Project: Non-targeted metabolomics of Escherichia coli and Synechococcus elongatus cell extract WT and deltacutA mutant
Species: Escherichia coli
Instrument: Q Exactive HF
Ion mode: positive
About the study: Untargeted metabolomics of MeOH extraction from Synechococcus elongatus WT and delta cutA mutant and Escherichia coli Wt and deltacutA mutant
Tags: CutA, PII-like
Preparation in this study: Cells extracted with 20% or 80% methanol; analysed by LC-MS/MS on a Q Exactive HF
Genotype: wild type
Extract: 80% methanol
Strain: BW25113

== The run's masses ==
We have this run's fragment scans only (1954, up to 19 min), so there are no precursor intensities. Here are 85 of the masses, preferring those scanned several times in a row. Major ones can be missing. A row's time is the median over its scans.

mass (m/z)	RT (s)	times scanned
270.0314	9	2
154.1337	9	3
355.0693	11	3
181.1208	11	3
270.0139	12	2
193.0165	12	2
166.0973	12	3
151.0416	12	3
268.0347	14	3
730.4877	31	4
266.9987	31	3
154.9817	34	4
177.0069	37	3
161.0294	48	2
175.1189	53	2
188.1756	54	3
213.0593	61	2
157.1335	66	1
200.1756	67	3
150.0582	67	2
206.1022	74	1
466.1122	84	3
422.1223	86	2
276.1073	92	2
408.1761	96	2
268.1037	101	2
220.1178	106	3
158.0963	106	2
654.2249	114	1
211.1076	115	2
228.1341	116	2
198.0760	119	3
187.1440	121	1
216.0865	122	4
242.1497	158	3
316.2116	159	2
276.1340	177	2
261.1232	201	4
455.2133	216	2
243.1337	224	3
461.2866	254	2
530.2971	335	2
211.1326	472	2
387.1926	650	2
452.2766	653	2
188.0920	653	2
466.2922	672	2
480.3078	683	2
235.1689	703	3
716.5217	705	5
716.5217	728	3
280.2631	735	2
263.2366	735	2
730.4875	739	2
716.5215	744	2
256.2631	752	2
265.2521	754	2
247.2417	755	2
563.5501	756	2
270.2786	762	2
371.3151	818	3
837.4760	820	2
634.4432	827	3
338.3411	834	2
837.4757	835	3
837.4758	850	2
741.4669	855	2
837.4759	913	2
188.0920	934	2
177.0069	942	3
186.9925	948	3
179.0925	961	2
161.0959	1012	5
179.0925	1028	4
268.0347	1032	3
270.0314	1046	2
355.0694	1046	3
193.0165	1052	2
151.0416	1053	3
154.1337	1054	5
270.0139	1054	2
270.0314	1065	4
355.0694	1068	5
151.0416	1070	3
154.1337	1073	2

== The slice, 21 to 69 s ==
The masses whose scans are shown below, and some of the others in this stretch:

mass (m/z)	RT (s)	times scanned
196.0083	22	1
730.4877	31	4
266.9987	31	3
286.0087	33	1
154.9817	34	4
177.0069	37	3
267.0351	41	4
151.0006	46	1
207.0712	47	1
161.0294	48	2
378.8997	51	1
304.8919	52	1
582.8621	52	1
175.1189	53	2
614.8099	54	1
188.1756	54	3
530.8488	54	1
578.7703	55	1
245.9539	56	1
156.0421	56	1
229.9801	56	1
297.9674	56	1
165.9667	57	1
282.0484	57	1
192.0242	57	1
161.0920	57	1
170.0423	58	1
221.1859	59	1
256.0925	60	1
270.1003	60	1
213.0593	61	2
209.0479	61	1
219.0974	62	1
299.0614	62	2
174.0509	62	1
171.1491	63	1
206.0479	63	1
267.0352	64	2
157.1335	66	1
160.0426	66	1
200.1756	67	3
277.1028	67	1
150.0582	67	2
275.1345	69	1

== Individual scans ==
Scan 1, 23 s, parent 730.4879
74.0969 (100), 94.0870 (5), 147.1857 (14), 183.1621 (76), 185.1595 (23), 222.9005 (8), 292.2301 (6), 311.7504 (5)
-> Low-mass fragments fit 74.0969 C4H12N+. Candidate ion formulas, none certain: C42H68NO9+ 0.35. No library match.

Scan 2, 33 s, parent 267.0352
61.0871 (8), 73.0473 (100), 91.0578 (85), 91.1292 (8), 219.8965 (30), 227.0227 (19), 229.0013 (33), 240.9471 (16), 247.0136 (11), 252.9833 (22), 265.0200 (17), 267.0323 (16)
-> Likely siloxane background ion. A better scan would help confirm this. (p = 0.93)

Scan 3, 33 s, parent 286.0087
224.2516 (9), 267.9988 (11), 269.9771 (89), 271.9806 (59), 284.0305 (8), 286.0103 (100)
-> Likely inorganic or metal-containing ion. (p = 0.80)

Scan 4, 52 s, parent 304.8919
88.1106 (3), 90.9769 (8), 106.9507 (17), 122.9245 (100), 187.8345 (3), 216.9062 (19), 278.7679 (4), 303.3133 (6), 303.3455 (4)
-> Likely inorganic or metal-containing ion. (p = 0.80)

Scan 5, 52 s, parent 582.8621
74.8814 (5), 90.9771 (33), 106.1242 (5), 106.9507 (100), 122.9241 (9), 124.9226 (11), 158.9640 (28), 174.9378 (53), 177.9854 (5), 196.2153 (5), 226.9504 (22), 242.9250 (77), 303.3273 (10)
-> Likely inorganic or metal-containing ion. (p = 0.80)

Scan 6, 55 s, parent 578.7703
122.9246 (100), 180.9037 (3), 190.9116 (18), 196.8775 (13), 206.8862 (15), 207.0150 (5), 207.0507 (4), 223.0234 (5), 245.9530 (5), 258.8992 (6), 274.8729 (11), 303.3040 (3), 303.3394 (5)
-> Likely inorganic or metal-containing ion. (p = 0.80)

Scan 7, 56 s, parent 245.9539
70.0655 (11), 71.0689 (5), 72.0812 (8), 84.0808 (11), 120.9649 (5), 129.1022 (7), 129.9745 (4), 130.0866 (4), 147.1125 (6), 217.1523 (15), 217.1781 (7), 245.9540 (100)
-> No formula scored well. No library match.

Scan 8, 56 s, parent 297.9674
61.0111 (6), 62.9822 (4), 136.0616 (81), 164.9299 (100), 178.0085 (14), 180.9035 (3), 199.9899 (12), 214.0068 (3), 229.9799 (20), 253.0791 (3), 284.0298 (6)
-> Likely salt cluster ion: C6H8NO6Na3K+. A better scan would help confirm this. (p = 0.93)

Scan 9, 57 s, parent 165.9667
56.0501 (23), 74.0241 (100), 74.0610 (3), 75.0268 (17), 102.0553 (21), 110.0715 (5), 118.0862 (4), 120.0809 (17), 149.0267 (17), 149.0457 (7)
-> No formula scored well. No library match.

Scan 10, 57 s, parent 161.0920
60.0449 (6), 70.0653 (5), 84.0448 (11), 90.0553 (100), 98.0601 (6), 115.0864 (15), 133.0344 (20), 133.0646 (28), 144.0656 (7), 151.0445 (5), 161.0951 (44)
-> Likely alanyl-L-alanine, CC(N)C(=O)NC(C)C(=O)O or a close isomer (C6H12N2O3, [M+H]+). (p = 0.80). Likely class: Carboxylic acids and derivatives.
Peaks: 60.0449 = C2H6NO+ | 70.0653 = C4H8N+ (loss of C2H5NO3) | 84.0448 = C4H6NO+ (loss of C2H7NO2) | 90.0553 = C3H8NO2+ (loss of C3H5NO) | 98.0601 = C5H8NO+ (loss of CH5NO2) | 115.0864 = C5H11N2O+ (loss of CH2O2) | 144.0656 = C6H10NO3+ (loss of NH3)

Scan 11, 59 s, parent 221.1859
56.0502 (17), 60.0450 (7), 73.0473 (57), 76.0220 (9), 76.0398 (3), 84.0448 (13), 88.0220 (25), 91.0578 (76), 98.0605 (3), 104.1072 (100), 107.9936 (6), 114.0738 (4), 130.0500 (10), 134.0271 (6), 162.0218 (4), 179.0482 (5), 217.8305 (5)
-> Low-mass fragments fit 104.1072 C5H14NO+. Possible markers: 104.1072 (choline). No formula scored well. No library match.

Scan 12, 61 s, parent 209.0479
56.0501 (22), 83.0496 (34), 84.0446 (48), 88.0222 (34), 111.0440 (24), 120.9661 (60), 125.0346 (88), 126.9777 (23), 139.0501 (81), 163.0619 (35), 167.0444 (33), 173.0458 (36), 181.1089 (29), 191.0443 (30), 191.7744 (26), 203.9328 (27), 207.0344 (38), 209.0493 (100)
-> Low-mass fragments fit 83.0496 C5H7O+. No formula scored well. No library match.

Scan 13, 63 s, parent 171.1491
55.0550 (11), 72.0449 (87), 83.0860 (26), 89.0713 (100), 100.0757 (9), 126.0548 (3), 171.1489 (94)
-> Likely formula C9H18N2O ([M+H]+, ion C9H19N2O+). (p = 0.90).
Peaks: 55.0550 = C4H7+ | 72.0449 = C3H6NO+ (loss of C6H13N) | 83.0860 = C6H11+ (loss of C3H8N2O) | 89.0713 = C3H9N2O+ (loss of C6H10) | 100.0757 = C5H10NO+ (loss of C4H9N) | 171.1489 = C9H19N2O+ (precursor)
Chance of each structure for C9H18N2O [M+H]+: 3-Cyclohexyl-1,1-dimethylurea, CN(C)C(=O)NC1CCCCC1, p=0.28 | something else, p=0.72

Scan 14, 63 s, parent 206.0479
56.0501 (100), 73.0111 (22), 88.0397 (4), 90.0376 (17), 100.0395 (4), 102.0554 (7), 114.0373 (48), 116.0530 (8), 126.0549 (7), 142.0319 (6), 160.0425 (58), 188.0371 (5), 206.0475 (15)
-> Likely formula C7H11NO4S ([M+H]+, ion C7H12NO4S+). (p = 0.98). Likely class: Carboxylic acids and derivatives.
Peaks: 56.0501 = C3H6N+ | 73.0111 = C3H5S+ | 90.0376 = C3H8NS+ | 102.0554 = C4H8NO2+ | 114.0373 = C5H8NS+ (loss of C2H4O4) | 116.0530 = C5H10NS+ (loss of C2H2O4) | 126.0549 = C6H8NO2+ (loss of CH4O2S) | 142.0319 = C6H8NOS+ (loss of CH2O2 + H2O) | 160.0425 = C6H10NO2S+ (loss of CH2O2) | 188.0371 = C7H10NO3S+ (loss of H2O) | 206.0475 = C7H12NO4S+ (precursor)
Chance of each structure for C7H11NO4S [M+H]+: CC1(C(=O)O)NC(C(=O)O)CCS1 (in silico), p=0.16 | 1,4-thiazepane-3,5-dicarboxylic acid, O=C(O)C1CCSCC(C(=O)O)N1, p=0.16 | 2-ethyl-1,3-thiazolidine-2,4-dicarboxylic acid, CCC1(C(=O)O)NC(C(=O)O)CS1, p=0.04 | something else, p=0.64

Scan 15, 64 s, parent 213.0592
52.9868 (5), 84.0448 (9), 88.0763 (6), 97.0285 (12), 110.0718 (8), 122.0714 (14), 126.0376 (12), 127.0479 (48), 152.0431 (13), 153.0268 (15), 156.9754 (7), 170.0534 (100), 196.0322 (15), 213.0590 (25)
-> Likely formula C5H10N4O4 ([M+Na]+, ion C5H10N4NaO4+). (p = 0.97). Likely class: Carboxylic acids and derivatives.
Peaks: 84.0448 = C4H6NO+ | 88.0763 = C4H10NO+ | 110.0718 = C5H8N3+ | 127.0479 = C3H8N2NaO2+ (loss of C2H2N2O2) | 152.0431 = C4H7N3NaO2+ (loss of CH3NO2) | 153.0268 = C4H6N2NaO3+ (loss of CH4N2O) | 170.0534 = C4H9N3NaO3+ (loss of HNCO) | 196.0322 = C5H7N3NaO4+ (loss of NH3) | 213.0590 = C5H10N4NaO4+ (precursor)
Chance of each structure for C5H10N4O4 [M+Na]+: 2,3-bis(carbamoylamino)propanoic acid, NC(=O)NCC(NC(N)=O)C(=O)O (in silico), p=0.15 | NC(=O)N(CC(N)C(=O)O)C(N)=O (in silico), p=0.07 | something else, p=0.78

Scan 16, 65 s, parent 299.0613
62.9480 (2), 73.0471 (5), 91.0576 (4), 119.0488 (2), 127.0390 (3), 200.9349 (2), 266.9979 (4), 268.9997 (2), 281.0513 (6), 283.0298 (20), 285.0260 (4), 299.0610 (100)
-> Likely metal adduct ion. (p = 0.52)

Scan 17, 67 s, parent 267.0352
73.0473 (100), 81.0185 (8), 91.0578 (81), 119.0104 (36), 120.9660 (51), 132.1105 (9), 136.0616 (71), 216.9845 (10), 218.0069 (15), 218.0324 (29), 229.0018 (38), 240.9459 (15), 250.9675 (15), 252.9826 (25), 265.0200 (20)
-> Likely siloxane background ion. A better scan would help confirm this. (p = 0.93)

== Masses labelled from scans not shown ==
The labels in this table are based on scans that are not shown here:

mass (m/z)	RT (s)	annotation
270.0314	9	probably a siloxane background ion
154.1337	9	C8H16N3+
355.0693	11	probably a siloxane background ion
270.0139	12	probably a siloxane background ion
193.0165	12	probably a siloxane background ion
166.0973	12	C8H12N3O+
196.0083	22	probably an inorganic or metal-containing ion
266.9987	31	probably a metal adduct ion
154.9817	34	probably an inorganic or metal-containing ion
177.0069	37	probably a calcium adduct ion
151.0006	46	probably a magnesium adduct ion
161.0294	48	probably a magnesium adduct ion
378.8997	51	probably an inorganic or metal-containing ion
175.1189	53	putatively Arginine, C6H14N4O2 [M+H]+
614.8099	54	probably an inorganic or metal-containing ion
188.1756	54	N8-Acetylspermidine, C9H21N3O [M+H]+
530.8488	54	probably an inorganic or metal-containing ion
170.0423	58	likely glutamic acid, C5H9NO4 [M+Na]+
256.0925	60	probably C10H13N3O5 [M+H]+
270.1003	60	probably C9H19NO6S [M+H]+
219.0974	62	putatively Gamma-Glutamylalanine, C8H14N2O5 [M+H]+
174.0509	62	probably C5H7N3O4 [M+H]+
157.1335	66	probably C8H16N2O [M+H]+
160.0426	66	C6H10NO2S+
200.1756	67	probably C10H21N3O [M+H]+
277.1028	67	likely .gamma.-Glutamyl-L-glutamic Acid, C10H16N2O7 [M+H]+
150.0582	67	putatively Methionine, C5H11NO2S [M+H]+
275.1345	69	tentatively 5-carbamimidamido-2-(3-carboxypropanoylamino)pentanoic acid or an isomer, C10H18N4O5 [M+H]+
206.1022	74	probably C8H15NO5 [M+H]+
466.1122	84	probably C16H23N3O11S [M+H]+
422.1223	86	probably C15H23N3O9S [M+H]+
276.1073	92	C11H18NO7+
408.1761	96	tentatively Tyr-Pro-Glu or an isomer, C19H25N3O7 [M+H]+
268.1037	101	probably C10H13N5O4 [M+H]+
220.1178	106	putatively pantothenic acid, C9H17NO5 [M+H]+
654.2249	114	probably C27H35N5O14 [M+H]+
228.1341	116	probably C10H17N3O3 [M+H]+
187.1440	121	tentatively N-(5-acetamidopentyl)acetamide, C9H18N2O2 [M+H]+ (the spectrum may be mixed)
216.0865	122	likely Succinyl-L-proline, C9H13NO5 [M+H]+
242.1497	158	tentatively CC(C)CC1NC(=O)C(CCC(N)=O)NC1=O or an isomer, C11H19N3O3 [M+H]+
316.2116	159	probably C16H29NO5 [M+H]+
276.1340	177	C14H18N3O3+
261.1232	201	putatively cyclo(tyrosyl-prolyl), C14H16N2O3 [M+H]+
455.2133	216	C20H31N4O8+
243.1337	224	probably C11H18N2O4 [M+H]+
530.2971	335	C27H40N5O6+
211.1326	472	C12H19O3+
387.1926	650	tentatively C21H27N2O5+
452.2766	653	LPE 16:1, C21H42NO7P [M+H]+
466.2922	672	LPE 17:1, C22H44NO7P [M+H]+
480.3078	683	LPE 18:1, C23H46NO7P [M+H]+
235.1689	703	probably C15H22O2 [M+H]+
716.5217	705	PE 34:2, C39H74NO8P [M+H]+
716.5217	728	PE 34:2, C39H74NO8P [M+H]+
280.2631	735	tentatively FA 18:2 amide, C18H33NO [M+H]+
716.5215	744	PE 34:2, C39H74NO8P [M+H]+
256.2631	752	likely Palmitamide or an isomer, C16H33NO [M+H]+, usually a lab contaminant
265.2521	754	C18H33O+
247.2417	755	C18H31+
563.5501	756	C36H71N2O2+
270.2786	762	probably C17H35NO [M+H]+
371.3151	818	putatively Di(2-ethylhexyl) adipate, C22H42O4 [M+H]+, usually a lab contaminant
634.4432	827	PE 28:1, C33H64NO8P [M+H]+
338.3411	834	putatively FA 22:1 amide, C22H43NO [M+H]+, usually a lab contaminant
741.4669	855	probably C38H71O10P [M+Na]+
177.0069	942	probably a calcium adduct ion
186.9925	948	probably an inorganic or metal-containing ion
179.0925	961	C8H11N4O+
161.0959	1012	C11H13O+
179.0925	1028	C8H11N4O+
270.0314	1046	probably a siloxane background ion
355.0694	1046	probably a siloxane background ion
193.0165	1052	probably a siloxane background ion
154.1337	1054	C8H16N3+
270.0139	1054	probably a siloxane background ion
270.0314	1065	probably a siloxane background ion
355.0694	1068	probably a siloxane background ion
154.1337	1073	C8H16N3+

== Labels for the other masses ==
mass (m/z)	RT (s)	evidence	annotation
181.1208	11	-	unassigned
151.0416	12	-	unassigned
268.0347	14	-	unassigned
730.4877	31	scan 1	unassigned
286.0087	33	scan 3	probably an inorganic or metal-containing ion
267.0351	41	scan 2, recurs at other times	probably a siloxane background ion (perhaps background, or a peak's tail)
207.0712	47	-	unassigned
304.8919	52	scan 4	probably an inorganic or metal-containing ion
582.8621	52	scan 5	probably an inorganic or metal-containing ion
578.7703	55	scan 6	probably an inorganic or metal-containing ion
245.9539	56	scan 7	unassigned
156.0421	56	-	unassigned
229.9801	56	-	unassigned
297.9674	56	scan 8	probably a salt cluster ion
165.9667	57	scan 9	unassigned
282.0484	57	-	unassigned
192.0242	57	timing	probably [M+2Na-H]+ of the molecule that gives 170.0423 (likely glutamic acid)
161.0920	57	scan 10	likely alanyl-L-alanine or an isomer, C6H12N2O3 [M+H]+
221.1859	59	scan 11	unassigned
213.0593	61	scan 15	probably C5H10N4O4 [M+Na]+
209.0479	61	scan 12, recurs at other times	unassigned (perhaps background, or a peak's tail)
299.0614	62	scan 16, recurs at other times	probably a metal adduct ion (perhaps background, or a peak's tail)
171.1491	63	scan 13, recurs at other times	probably C9H18N2O [M+H]+ (perhaps background, or a peak's tail)
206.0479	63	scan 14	probably C7H11NO4S [M+H]+
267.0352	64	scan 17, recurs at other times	probably a siloxane background ion (perhaps background, or a peak's tail)
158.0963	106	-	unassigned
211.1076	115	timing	probably [M+H-NH3]+ of the molecule that gives 228.1341 (C10H17N3O3)
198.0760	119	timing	probably [M+H-H2O]+ of the molecule that gives 216.0865 (likely Succinyl-L-proline)
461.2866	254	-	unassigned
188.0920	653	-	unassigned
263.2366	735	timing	probably [M+H-NH3]+ of the molecule that gives 280.2631 (tentatively FA 18:2 amide)
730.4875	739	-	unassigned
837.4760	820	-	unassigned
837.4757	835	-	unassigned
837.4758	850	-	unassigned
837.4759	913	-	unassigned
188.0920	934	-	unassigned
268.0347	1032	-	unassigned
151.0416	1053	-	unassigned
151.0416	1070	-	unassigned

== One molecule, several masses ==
- At 58 s, 2 masses probably come from one molecule, likely glutamic acid (C5H9NO4): 170.0423 [M+Na]+ and 192.0242 [M+2Na-H]+.
- At 116 s, 2 masses probably come from one molecule, C10H17N3O3: 228.1341 [M+H]+ and 211.1076 [M+H-NH3]+.
- At 122 s, 2 masses probably come from one molecule, likely Succinyl-L-proline (C9H13NO5): 216.0865 [M+H]+ and 198.0760 [M+H-H2O]+.
- At 735 s, 2 masses probably come from one molecule, tentatively FA 18:2 amide (C18H33NO): 280.2631 [M+H]+ and 263.2366 [M+H-NH3]+.